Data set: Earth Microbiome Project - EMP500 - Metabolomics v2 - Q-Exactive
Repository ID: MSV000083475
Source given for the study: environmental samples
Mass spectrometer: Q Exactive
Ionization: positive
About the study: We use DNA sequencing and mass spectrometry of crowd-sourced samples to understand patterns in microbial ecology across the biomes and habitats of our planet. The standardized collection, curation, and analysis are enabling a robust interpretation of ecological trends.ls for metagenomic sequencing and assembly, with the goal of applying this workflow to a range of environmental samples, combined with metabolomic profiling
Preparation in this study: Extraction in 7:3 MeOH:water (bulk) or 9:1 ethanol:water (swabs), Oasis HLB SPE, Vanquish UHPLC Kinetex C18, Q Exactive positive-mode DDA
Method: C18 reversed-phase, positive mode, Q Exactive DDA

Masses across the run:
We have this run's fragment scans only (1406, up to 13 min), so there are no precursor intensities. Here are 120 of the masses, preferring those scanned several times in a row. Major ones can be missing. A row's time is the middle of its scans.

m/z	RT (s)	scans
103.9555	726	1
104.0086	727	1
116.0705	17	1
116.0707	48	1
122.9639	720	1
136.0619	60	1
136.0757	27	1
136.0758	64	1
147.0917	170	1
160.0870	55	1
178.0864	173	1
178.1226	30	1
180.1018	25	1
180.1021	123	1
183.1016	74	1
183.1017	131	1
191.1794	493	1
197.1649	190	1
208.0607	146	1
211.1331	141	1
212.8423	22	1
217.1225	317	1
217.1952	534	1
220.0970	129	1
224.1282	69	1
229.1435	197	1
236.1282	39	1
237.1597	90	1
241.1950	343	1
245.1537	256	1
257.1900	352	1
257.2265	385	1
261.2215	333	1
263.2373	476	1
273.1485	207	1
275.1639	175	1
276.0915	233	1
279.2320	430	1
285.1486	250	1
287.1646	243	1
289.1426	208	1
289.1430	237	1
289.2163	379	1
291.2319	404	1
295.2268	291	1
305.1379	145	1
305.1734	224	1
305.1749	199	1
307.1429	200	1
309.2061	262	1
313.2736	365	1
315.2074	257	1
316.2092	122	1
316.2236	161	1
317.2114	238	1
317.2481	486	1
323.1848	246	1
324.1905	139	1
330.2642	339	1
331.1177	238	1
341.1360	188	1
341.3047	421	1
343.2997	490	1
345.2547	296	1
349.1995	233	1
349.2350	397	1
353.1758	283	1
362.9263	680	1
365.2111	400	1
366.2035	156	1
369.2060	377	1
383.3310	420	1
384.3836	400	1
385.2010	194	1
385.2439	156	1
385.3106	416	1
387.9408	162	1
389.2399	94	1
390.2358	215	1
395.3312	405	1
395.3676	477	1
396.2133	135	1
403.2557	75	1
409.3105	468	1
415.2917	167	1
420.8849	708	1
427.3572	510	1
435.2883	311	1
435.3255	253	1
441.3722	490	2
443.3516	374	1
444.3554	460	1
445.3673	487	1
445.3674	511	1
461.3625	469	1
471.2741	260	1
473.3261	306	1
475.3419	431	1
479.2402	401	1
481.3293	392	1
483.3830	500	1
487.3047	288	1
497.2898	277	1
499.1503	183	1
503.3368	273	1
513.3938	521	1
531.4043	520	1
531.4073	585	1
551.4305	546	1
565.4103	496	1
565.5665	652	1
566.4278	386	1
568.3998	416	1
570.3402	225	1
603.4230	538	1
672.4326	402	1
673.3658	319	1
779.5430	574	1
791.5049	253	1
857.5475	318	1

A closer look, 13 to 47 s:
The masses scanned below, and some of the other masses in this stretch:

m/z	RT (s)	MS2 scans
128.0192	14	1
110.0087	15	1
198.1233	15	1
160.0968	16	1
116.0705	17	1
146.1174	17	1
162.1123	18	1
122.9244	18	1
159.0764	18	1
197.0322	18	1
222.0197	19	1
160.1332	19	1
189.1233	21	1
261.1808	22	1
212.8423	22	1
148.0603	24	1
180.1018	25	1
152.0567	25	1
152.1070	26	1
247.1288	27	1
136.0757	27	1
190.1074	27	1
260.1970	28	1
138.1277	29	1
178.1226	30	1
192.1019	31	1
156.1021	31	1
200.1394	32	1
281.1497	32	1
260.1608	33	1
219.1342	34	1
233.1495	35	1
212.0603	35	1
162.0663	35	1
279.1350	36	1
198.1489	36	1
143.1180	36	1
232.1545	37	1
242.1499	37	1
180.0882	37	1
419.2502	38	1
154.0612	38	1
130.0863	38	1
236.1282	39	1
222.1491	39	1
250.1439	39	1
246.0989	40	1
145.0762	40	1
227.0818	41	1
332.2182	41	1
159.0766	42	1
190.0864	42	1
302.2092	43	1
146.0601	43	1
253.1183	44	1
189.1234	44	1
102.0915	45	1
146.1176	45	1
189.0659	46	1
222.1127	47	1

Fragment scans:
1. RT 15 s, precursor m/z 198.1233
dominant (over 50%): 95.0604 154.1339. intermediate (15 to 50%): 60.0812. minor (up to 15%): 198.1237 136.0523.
[M+H]+ of C9H15N3O2, probably Hercynine, C[N+](C)(C)C(Cc1cnc[nH]1)C(=O)[O-]. Confidence 0.71. Class: Carboxylic acids and derivatives.
Chance of each structure for C9H15N3O2 [M+H]+: Hercynine, C[N+](C)(C)C(Cc1cnc[nH]1)C(=O)[O-], p=71% | not listed, p=29%
Peak assignments: 60.0812 = C3H10N+ protonated trimethylamine | 95.0604 = C5H7N2+ (loss of C4H9NO2) | 154.1339 = C8H16N3+ (loss of CO2) | 198.1237 = C9H16N3O2+ (precursor)

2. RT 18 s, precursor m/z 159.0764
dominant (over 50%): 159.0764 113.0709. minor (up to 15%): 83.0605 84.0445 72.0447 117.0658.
Level 2: 5-hydroxyectoine | C6H10N2O3 | [M+H]+ | CC1=NC(C(=O)O)C(O)CN1. Belongs to Organic acids and derivatives > Carboxylic acids and derivatives.
Peak assignments: 72.0447 = C3H6NO+ (loss of C3H5NO2) | 83.0605 = C4H7N2+ (loss of C2H4O3) | 84.0445 = C4H6NO+ (loss of C2H5NO2) | 113.0709 = C5H9N2O+ (loss of CH2O2) | 117.0658 = C4H9N2O2+ (loss of C2H2O) | 159.0764 = C6H11N2O3+ (precursor)

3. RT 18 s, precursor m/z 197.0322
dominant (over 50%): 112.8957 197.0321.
Elutes with scan 2, and together they fit one molecule, C6H10N2O3, as [M+H]+ there and [M+K]+ here. The ion is then C6H10KN2O3+.

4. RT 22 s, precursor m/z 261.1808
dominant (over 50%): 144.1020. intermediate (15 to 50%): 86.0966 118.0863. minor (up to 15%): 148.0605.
Composition C12H25N2O4+; not identified further. Confidence 0.93.
Peak assignments: 86.0966 = C5H12N+ (loss of C7H13NO4) | 118.0863 = C5H12NO2+ (loss of C7H13NO2) | 144.1020 = C7H14NO2+ (loss of C5H11NO2) | 148.0605 = C5H10NO4+ (loss of C7H15N)

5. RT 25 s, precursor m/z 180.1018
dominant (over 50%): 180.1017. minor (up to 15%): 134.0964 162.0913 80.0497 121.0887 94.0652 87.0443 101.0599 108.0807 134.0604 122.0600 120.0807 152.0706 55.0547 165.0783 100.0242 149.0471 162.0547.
Composition C10H14NO2+; not identified further. Confidence 0.93.
Peak assignments: 55.0547 = C4H7+ (loss of C6H7NO2) | 80.0497 = C5H6N+ (loss of C5H8O2) | 87.0443 = C4H7O2+ (loss of C6H7N) | 94.0652 = C6H8N+ (loss of C4H6O2) | 101.0599 = C5H9O2+ (loss of C5H5N) | 108.0807 = C7H10N+ (loss of C3H4O2) | 120.0807 = C8H10N+ (loss of C2H4O2) | 122.0600 = C7H8NO+ (loss of C3H6O) | 134.0604 = C8H8NO+ (loss of C2H6O) | 134.0964 = C9H12N+ (loss of CH2O2) | 152.0706 = C8H10NO2+ (loss of C2H4) | 162.0913 = C10H12NO+ (loss of H2O) | 180.1017 = C10H14NO2+ (precursor)

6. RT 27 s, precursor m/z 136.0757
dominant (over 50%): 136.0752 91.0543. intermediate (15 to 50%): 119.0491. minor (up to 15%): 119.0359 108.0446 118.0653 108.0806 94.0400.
Composition C8H10NO+; not identified further. Confidence 1.00.
Peak assignments: 91.0543 = C7H7+ (loss of CH3NO) | 108.0446 = C6H6NO+ (loss of C2H4) | 108.0806 = C7H10N+ (loss of CO) | 118.0653 = C8H8N+ (loss of H2O) | 119.0491 = C8H7O+ (loss of NH3) | 136.0752 = C8H10NO+ (precursor)

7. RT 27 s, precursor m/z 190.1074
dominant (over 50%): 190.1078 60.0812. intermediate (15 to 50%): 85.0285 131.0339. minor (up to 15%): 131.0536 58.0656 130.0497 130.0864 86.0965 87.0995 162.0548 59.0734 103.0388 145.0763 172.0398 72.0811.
Composition C8H16NO4+; not identified further. Confidence 1.00.
Peak assignments: 58.0656 = C3H8N+ (loss of C5H8O4) | 60.0812 = C3H10N+ (loss of C5H6O4) | 72.0811 = C4H10N+ (loss of C4H6O4) | 85.0285 = C4H5O2+ (loss of C4H11NO2) | 86.0965 = C5H12N+ (loss of C3H4O4) | 103.0388 = C4H7O3+ (loss of C4H9NO) | 130.0497 = C5H8NO3+ (loss of C3H8O) | 130.0864 = C6H12NO2+ (loss of C2H4O2) | 131.0339 = C5H7O4+ (loss of C3H9N) | 190.1078 = C8H16NO4+ (precursor)

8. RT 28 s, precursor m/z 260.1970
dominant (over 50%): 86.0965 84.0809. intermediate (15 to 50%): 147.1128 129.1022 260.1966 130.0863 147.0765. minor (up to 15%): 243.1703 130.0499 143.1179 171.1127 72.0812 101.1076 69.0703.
Ion C12H26N3O3+, likely [M+H]+ of C12H25N3O3; structure open. Confidence 0.97. Class: Carboxylic acids and derivatives.
Chance of each structure for C12H25N3O3 [M+H]+: leucyllysine, CC(C)CC(N)C(=O)NC(CCCCN)C(=O)O, p=13% | isoleucyl-lysine, CCC(C)C(N)C(=O)NC(CCCCN)C(=O)O, p=4% | not listed, p=83%
Peak assignments: 69.0703 = C5H9+ (loss of C7H17N3O3) | 72.0812 = C4H10N+ (loss of C8H16N2O3) | 84.0809 = C5H10N+ (loss of C7H16N2O3) | 86.0965 = C5H12N+ (loss of C7H14N2O3) | 101.1076 = C5H13N2+ (loss of C7H13NO3) | 129.1022 = C6H13N2O+ (loss of C6H13NO2) | 130.0499 = C5H8NO3+ (loss of C7H18N2) | 130.0863 = C6H12NO2+ (loss of C6H14N2O) | 143.1179 = C7H15N2O+ (loss of C5H11NO2) | 147.0765 = C5H11N2O3+ (loss of C7H15N) | 171.1127 = C8H15N2O2+ (loss of C4H11NO) | 243.1703 = C12H23N2O3+ (loss of NH3) | 260.1966 = C12H26N3O3+ (precursor)

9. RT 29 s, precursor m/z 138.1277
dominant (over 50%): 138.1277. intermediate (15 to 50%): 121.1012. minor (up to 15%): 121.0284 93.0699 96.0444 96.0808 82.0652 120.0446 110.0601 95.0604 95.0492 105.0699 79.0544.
Composition C9H16N+; not identified further. Confidence 0.99.
Peak assignments: 79.0544 = C6H7+ (loss of C3H9N) | 82.0652 = C5H8N+ (loss of C4H8) | 93.0699 = C7H9+ (loss of C2H7N) | 96.0808 = C6H10N+ (loss of C3H6) | 138.1277 = C9H16N+ (precursor)

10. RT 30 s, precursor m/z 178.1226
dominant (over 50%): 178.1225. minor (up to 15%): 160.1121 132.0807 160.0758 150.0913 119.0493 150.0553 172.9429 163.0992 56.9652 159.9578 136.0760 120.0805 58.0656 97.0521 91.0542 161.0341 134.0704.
Ion C11H16NO+, likely [M+H]+ of C11H15NO; structure open. Confidence 0.70.
Peak assignments: 58.0656 = C3H8N+ (loss of C8H8O) | 91.0542 = C7H7+ (loss of C4H9NO) | 119.0493 = C8H7O+ (loss of C3H9N) | 120.0805 = C8H10N+ (loss of C3H6O) | 132.0807 = C9H10N+ (loss of C2H6O) | 136.0760 = C8H10NO+ (loss of C3H6) | 150.0913 = C9H12NO+ (loss of C2H4) | 160.1121 = C11H14N+ (loss of H2O) | 163.0992 = C10H13NO+• | 178.1225 = C11H16NO+ (precursor)

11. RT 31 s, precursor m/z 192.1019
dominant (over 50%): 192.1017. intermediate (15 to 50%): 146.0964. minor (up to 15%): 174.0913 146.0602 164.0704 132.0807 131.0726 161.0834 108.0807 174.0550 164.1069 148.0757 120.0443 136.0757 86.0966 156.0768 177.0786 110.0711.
Composition C11H14NO2+; not identified further. Confidence 1.00.
Peak assignments: 108.0807 = C7H10N+ (loss of C4H4O2) | 120.0443 = C7H6NO+ (loss of C4H8O) | 132.0807 = C9H10N+ (loss of C2H4O2) | 136.0757 = C8H10NO+ (loss of C3H4O) | 146.0602 = C9H8NO+ (loss of C2H6O) | 146.0964 = C10H12N+ (loss of CH2O2) | 148.0757 = C9H10NO+ (loss of C2H4O) | 164.0704 = C9H10NO2+ (loss of C2H4) | 164.1069 = C10H14NO+ (loss of CO) | 174.0913 = C11H12NO+ (loss of H2O) | 192.1017 = C11H14NO2+ (precursor)

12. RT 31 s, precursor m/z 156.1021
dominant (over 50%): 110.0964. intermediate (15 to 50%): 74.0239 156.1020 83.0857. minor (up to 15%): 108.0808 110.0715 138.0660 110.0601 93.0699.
Ion C8H14NO2+, likely [M+H]+ of C8H13NO2; structure open. Confidence 0.94. Class: Carboxylic acids and derivatives.
Chance of each structure for C8H13NO2 [M+H]+: CCC=C1CNC(C(=O)O)C1 (in silico), p=10% | 4-propan-2-ylidenepyrrolidine-2-carboxylic acid, CC(C)=C1CNC(C(=O)O)C1, p=8% | CC=C1CCNC(C(=O)O)C1 (in silico), p=5% | 4,5-dimethyl-1,2,3,6-tetrahydropyridine-2-carboxylic acid, CC1=C(C)CC(C(=O)O)NC1, p=4% | 6,6-dimethyl-3-azabicyclo[3.1.0]hexane-2-carboxylic acid, CC1(C)C2CNC(C(=O)O)C21, p=3% | not listed, p=70%
Peak assignments: 74.0239 = C2H4NO2+ (loss of C6H10) | 83.0857 = C6H11+ (loss of C2H3NO2) | 93.0699 = C7H9+ (loss of CH5NO2) | 108.0808 = C7H10N+ (loss of CH4O2) | 110.0601 = C6H8NO+ (loss of C2H6O) | 110.0964 = C7H12N+ (loss of CH2O2) | 156.1020 = C8H14NO2+ (precursor)

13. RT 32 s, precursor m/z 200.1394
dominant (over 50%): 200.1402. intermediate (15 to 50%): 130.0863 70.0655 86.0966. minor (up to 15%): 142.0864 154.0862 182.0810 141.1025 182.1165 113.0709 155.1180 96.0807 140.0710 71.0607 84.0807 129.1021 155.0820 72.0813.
Best ion formula, uncertain: C9H18N3O2+. Confidence 0.80.
Peak assignments: 70.0655 = C4H8N+ (loss of C5H10N2O2) | 71.0607 = C3H7N2+ (loss of C6H11NO2) | 72.0813 = C4H10N+ (loss of C5H8N2O2) | 84.0807 = C5H10N+ (loss of C4H8N2O2) | 86.0966 = C5H12N+ (loss of C4H6N2O2) | 96.0807 = C6H10N+ (loss of C3H8N2O2) | 113.0709 = C5H9N2O+ (loss of C4H9NO) | 129.1021 = C6H13N2O+ (loss of C3H5NO) | 130.0863 = C6H12NO2+ (loss of C3H6N2) | 140.0710 = C7H10NO2+ (loss of C2H8N2) | 141.1025 = C7H13N2O+ (loss of C2H5NO) | 142.0864 = C7H12NO2+ (loss of C2H6N2) | 154.0862 = C8H12NO2+ (loss of CH6N2) | 155.0820 = C7H11N2O2+ (loss of C2H7N) | 155.1180 = C8H15N2O+ (loss of CH3NO) | 200.1402 = C9H18N3O2+ (precursor)

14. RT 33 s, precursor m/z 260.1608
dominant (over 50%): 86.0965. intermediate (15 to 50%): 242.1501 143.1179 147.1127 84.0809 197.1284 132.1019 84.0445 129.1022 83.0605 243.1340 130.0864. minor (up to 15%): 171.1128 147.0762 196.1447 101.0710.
Ion C11H22N3O4+, likely [M+H]+ of C11H21N3O4; structure open. Confidence 0.96. Class: Carboxylic acids and derivatives.
Chance of each structure for C11H21N3O4 [M+H]+: Gln-Ile, CCC(C)C(NC(=O)C(N)CCC(N)=O)C(=O)O, p=13% | Gln-Leu, CC(C)CC(NC(=O)C(N)CCC(N)=O)C(=O)O, p=4% | not listed, p=83%
Peak assignments: 83.0605 = C4H7N2+ (loss of C7H15NO4) | 84.0445 = C4H6NO+ (loss of C7H16N2O3) | 84.0809 = C5H10N+ (loss of C6H12N2O4) | 86.0965 = C5H12N+ (loss of C6H10N2O4) | 101.0710 = C4H9N2O+ (loss of C7H13NO3) | 129.1022 = C6H13N2O+ (loss of C5H9NO3) | 130.0864 = C6H12NO2+ (loss of C5H10N2O2) | 132.1019 = C6H14NO2+ (loss of C5H8N2O2) | 143.1179 = C7H15N2O+ (loss of C4H7NO3) | 147.0762 = C5H11N2O3+ (loss of C6H11NO) | 171.1128 = C8H15N2O2+ (loss of C3H7NO2) | 196.1447 = C10H18N3O+ (loss of CH2O2 + H2O) | 197.1284 = C10H17N2O2+ (loss of CH5NO2) | 242.1501 = C11H20N3O3+ (loss of H2O) | 243.1340 = C11H19N2O4+ (loss of NH3)

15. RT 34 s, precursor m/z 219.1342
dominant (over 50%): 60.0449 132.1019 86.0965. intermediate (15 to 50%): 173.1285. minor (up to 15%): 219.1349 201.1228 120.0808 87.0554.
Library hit: Serylleucine; C9H18N2O4; [M+H]+; CC(C)CC(NC(=O)C(N)CO)C(=O)O. A positional isomer or stereoisomer could give the same spectrum. Class: Organic acids and derivatives / Carboxylic acids and derivatives.
Peak assignments: 60.0449 = C2H6NO+ (loss of C7H13NO3) | 86.0965 = C5H12N+ (loss of C4H7NO4) | 87.0554 = C3H7N2O+ (loss of C6H12O3) | 132.1019 = C6H14NO2+ (loss of C3H5NO2) | 201.1228 = C9H17N2O3+ (loss of H2O) | 219.1349 = C9H19N2O4+ (precursor)

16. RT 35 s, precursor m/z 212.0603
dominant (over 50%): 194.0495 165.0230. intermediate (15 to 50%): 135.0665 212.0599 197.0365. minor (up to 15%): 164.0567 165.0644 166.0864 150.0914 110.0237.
Ion C7H10N5OS+, likely [M+H]+ of C7H9N5OS; structure open. Confidence 0.88. Class: Imidazopyrimidines.
Chance of each structure for C7H9N5OS [M+H]+: Cn1cnc2c([S+](C)[O-])nc(N)nc21 (in silico), p=12% | not listed, p=88%
Peak assignments: 135.0665 = C6H7N4+ (loss of CH3NOS) | 164.0567 = C6H6N5O+ (loss of CH4S) | 165.0230 = C6H5N4S+ (loss of CH5NO) | 194.0495 = C7H8N5S+ (loss of H2O) | 197.0365 = C6H7N5OS+• | 212.0599 = C7H10N5OS+ (precursor)

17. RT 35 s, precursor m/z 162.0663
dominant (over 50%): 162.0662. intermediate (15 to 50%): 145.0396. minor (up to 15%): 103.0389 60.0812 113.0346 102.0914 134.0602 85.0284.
Ion C8H8N3O+, likely [M+H]+ of C8H7N3O; structure open. Confidence 0.93.
Chance of each structure for C8H7N3O [M+H]+: 2-Amino-3H-quinazolin-4-one, Nc1nc2ccccc2c(=O)[nH]1, p=36% | not listed, p=64%
Peak assignments: 145.0396 = C8H5N2O+ (loss of NH3) | 162.0662 = C8H8N3O+ (precursor)

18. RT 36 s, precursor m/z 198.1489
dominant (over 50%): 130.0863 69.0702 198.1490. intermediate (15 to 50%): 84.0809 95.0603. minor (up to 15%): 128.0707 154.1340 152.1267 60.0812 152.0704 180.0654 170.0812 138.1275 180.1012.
Composition C11H20NO2+; not identified further. Confidence 1.00.
Peak assignments: 60.0812 = C3H10N+ (loss of C8H10O2) | 69.0702 = C5H9+ (loss of C6H11NO2) | 84.0809 = C5H10N+ (loss of C6H10O2) | 128.0707 = C6H10NO2+ (loss of C5H10) | 130.0863 = C6H12NO2+ (loss of C5H8) | 138.1275 = C9H16N+ (loss of C2H4O2) | 198.1490 = C11H20NO2+ (precursor)

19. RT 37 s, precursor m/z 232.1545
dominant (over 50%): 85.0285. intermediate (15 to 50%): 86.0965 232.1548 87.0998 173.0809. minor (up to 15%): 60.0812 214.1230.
Fragments are those of a acylcarnitine. Mass fits CAR 4:0, C11H21NO4, as [M+H]+.
Peak assignments: 60.0812 = C3H10N+ (loss of C8H12O4) | 85.0285 = C4H5O2+ (loss of C7H17NO2) | 86.0965 = C5H12N+ (loss of C6H10O4) | 173.0809 = C8H13O4+ (loss of C3H9N) | 232.1548 = C11H22NO4+ (precursor)

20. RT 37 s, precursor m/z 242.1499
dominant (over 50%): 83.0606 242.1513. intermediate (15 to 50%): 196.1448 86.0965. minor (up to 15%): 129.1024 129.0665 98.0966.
Appears at about the same time as scan 14, and together they fit one molecule, C11H21N3O4, as [M+H]+ there and [M+H-H2O]+ here. The ion is then C11H20N3O3+.
Peak assignments: 83.0606 = C4H7N2+ (loss of C7H13NO3) | 86.0965 = C5H12N+ (loss of C6H8N2O3) | 98.0966 = C6H12N+ (loss of C5H8N2O3) | 129.0665 = C5H9N2O2+ (loss of C6H11NO) | 129.1024 = C6H13N2O+ (loss of C5H7NO2) | 196.1448 = C10H18N3O+ (loss of CH2O2) | 242.1513 = C11H20N3O3+ (precursor)

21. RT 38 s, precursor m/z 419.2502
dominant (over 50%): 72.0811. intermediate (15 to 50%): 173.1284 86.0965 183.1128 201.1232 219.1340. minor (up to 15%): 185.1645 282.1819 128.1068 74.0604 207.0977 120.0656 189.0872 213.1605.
Ion C18H35N4O7+, likely [M+H]+ of C18H34N4O7; structure open. Confidence 0.97.
Peak assignments: 72.0811 = C4H10N+ | 74.0604 = C3H8NO+ | 86.0965 = C5H12N+ | 120.0656 = C4H10NO3+ | 128.1068 = C7H14NO+ | 183.1128 = C9H15N2O2+ | 185.1645 = C10H21N2O+ | 189.0872 = C7H13N2O4+ | 201.1232 = C9H17N2O3+ | 207.0977 = C7H15N2O5+ | 213.1605 = C11H21N2O2+ | 219.1340 = C9H19N2O4+ | 282.1819 = C14H24N3O3+ (loss of C4H11NO4)

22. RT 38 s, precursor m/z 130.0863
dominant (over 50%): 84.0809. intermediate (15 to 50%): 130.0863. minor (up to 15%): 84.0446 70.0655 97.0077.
Ion C6H12NO2+, likely [M+H]+ of C6H11NO2; structure open. Confidence 0.98. Class: Carboxylic acids and derivatives.
Chance of each structure for C6H11NO2 [M+H]+: Pipecolic acid, O=C(O)C1CCCCN1, p=31% | not listed, p=69%
Peak assignments: 70.0655 = C4H8N+ (loss of C2H4O2) | 84.0446 = C4H6NO+ (loss of C2H6O) | 84.0809 = C5H10N+ (loss of CH2O2) | 130.0863 = C6H12NO2+ (precursor)

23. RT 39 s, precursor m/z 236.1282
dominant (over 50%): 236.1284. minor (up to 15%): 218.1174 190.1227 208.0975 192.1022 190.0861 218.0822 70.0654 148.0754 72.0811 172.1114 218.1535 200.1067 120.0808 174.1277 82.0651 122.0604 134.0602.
Ion C13H18NO3+, likely [M+H]+ of C13H17NO3; structure open. Confidence 0.82.
Chance of each structure for C13H17NO3 [M+H]+: Virosine B, O=C1C=C2CC3C(O)CC2(O1)C1CCCCN31, p=9% | O=C1C=C2CC(O)C3CC2(O1)C1CCCCN31, p=5% | O=C1C=C2C(O)CC3CC2(O1)C1CCCCN31, p=5% | not listed, p=81%
Peak assignments: 70.0654 = C4H8N+ (loss of C9H10O3) | 72.0811 = C4H10N+ (loss of C9H8O3) | 82.0651 = C5H8N+ (loss of C8H10O3) | 120.0808 = C8H10N+ (loss of C5H8O3) | 122.0604 = C7H8NO+ (loss of C6H10O2) | 134.0602 = C8H8NO+ (loss of C5H10O2) | 148.0754 = C9H10NO+ (loss of C4H8O2) | 172.1114 = C12H14N+ (loss of CH2O2 + H2O) | 174.1277 = C12H16N+ (loss of CH2O3) | 190.0861 = C11H12NO2+ (loss of C2H6O) | 190.1227 = C12H16NO+ (loss of CH2O2) | 192.1022 = C11H14NO2+ (loss of C2H4O) | 200.1067 = C13H14NO+ (loss of 2 H2O) | 208.0975 = C11H14NO3+ (loss of C2H4) | 218.1174 = C13H16NO2+ (loss of H2O) | 236.1284 = C13H18NO3+ (precursor)

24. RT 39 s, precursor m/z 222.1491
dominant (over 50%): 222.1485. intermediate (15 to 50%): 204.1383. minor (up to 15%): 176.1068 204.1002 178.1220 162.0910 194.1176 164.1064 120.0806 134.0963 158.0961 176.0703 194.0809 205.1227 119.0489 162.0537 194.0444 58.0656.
Composition C13H20NO2+; not identified further. Confidence 0.98.
Peak assignments: 58.0656 = C3H8N+ (loss of C10H12O2) | 119.0489 = C8H7O+ (loss of C5H13NO) | 120.0806 = C8H10N+ (loss of C5H10O2) | 134.0963 = C9H12N+ (loss of C4H8O2) | 158.0961 = C11H12N+ | 162.0910 = C10H12NO+ (loss of C3H8O) | 164.1064 = C10H14NO+ (loss of C3H6O) | 176.1068 = C11H14NO+ (loss of C2H6O) | 178.1220 = C11H16NO+ (loss of C2H4O) | 194.1176 = C11H16NO2+ (loss of C2H4) | 204.1383 = C13H18NO+ (loss of H2O) | 205.1227 = C13H17O2+ (loss of NH3) | 222.1485 = C13H20NO2+ (precursor)

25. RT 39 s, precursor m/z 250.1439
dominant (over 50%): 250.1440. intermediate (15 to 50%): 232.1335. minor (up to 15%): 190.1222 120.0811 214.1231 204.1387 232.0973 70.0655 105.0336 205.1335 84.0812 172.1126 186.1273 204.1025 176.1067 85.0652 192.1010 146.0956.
Composition C14H20NO3+; not identified further. Confidence 1.00.
Peak assignments: 70.0655 = C4H8N+ (loss of C10H12O3) | 84.0812 = C5H10N+ (loss of C9H10O3) | 85.0652 = C5H9O+ (loss of C9H11NO2) | 105.0336 = C7H5O+ (loss of C7H15NO2) | 120.0811 = C8H10N+ (loss of C6H10O3) | 146.0956 = C10H12N+ (loss of C4H8O3) | 172.1126 = C12H14N+ (loss of C2H6O3) | 176.1067 = C11H14NO+ (loss of C3H6O2) | 186.1273 = C13H16N+ (loss of CH2O2 + H2O) | 190.1222 = C12H16NO+ (loss of C2H4O2) | 192.1010 = C11H14NO2+ (loss of C3H6O) | 204.1025 = C12H14NO2+ (loss of C2H6O) | 204.1387 = C13H18NO+ (loss of CH2O2) | 214.1231 = C14H16NO+ (loss of 2 H2O) | 232.1335 = C14H18NO2+ (loss of H2O) | 250.1440 = C14H20NO3+ (precursor)

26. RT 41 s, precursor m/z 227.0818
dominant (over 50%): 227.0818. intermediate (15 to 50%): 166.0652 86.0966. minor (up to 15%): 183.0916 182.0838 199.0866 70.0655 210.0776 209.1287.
Ion C13H11N2O2+, likely [M+H]+ of C13H10N2O2; structure open. Confidence 0.83.
Peak assignments: 166.0652 = C12H8N+ (loss of CH3NO2) | 183.0916 = C12H11N2+ (loss of CO2) | 199.0866 = C12H11N2O+ (loss of CO) | 227.0818 = C13H11N2O2+ (precursor)

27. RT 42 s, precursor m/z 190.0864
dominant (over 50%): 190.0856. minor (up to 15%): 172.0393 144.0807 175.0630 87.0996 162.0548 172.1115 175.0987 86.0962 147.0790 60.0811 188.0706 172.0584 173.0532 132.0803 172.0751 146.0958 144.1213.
Composition C11H12NO2+; not identified further.

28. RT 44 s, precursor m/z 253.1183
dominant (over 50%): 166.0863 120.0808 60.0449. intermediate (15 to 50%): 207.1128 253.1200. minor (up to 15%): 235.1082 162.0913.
C12H16N2O4, [M+H]+: Ser-phe or an isomer (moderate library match). NC(CO)C(=O)NC(Cc1ccccc1)C(=O)O. Class: Organic acids and derivatives > Carboxylic acids and derivatives.
Peak assignments: 60.0449 = C2H6NO+ (loss of C10H11NO3) | 120.0808 = C8H10N+ (loss of C4H7NO4) | 162.0913 = C10H12NO+ (loss of C2H5NO3) | 166.0863 = C9H12NO2+ (loss of C3H5NO2) | 207.1128 = C11H15N2O2+ (loss of CH2O2) | 235.1082 = C12H15N2O3+ (loss of H2O) | 253.1200 = C12H17N2O4+ (precursor)

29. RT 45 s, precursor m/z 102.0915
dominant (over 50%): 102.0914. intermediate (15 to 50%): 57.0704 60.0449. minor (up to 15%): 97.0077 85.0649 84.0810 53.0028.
Composition C5H12NO+; not identified further. Confidence 1.00.
Peak assignments: 57.0704 = C4H9+ (loss of CH3NO) | 60.0449 = C2H6NO+ (loss of C3H6) | 84.0810 = C5H10N+ (loss of H2O) | 85.0649 = C5H9O+ (loss of NH3) | 102.0914 = C5H12NO+ (precursor)

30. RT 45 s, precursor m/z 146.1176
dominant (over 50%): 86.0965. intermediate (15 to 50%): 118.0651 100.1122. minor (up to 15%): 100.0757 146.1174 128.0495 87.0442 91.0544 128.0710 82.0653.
Composition C7H16NO2+; not identified further. Confidence 1.00. Class: Carboxylic acids and derivatives.
Peak assignments: 82.0653 = C5H8N+ | 86.0965 = C5H12N+ (loss of C2H4O2) | 87.0442 = C4H7O2+ (loss of C3H9N) | 100.0757 = C5H10NO+ (loss of C2H6O) | 100.1122 = C6H14N+ (loss of CH2O2) | 146.1174 = C7H16NO2+ (precursor)

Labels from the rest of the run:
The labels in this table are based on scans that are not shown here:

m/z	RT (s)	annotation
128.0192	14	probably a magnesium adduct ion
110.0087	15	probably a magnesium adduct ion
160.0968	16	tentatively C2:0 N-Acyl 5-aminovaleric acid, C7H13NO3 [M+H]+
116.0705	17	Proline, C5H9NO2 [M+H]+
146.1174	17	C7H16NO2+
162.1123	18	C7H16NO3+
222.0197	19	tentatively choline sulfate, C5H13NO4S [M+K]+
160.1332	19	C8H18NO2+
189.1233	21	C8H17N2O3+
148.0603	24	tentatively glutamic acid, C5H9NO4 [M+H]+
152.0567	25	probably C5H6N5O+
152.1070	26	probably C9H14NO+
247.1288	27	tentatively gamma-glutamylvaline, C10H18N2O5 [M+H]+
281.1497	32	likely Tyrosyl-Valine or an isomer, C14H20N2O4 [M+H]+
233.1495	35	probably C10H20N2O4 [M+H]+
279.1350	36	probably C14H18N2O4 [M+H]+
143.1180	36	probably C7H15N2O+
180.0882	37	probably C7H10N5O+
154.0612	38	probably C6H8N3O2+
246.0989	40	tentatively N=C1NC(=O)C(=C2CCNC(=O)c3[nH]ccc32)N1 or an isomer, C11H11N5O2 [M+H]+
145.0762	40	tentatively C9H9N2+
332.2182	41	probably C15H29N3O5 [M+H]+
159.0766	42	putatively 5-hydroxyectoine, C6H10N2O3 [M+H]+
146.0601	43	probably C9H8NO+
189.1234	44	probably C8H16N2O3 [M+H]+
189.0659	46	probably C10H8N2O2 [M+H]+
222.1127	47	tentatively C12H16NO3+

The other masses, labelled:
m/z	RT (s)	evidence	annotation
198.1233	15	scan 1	likely Hercynine, C9H15N3O2 [M+H]+
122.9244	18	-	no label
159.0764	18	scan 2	putatively 5-hydroxyectoine, C6H10N2O3 [M+H]+
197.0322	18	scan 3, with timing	probably [M+K]+ of the molecule that gives 159.0764 (putatively 5-hydroxyectoine)
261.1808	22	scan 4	C12H25N2O4+
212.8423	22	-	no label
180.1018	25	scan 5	C10H14NO2+
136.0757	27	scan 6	C8H10NO+
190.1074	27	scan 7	C8H16NO4+
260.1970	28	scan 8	probably C12H25N3O3 [M+H]+
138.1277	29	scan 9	C9H16N+
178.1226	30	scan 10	probably C11H15NO [M+H]+
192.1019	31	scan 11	C11H14NO2+
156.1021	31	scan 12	probably C8H13NO2 [M+H]+
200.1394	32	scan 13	tentatively C9H18N3O2+
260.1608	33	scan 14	probably C11H21N3O4 [M+H]+
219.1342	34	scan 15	putatively Serylleucine or an isomer, C9H18N2O4 [M+H]+
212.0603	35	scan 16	probably C7H9N5OS [M+H]+
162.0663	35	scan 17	probably C8H7N3O [M+H]+
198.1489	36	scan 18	C11H20NO2+
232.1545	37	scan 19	CAR 4:0, C11H21NO4 [M+H]+
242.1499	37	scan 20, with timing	probably [M+H-H2O]+ of the molecule that gives 260.1608 (C11H21N3O4)
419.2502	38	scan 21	probably C18H34N4O7 [M+H]+
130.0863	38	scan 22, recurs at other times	probably C6H11NO2 [M+H]+ (perhaps background, or a peak's tail)
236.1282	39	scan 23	probably C13H17NO3 [M+H]+
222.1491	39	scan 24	C13H20NO2+
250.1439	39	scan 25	C14H20NO3+
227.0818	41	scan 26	probably C13H10N2O2 [M+H]+
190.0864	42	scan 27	probably C11H12NO2+
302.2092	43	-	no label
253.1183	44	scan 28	tentatively Ser-phe or an isomer, C12H16N2O4 [M+H]+
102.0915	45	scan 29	C5H12NO+
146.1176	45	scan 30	C7H16NO2+

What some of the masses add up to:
- At 18 s, 2 masses probably come from one molecule, putatively 5-hydroxyectoine (C6H10N2O3): 159.0764 [M+H]+ and 197.0322 [M+K]+.
- At 33 s, 2 masses probably come from one molecule, C11H21N3O4: 260.1608 [M+H]+ and 242.1499 [M+H-H2O]+.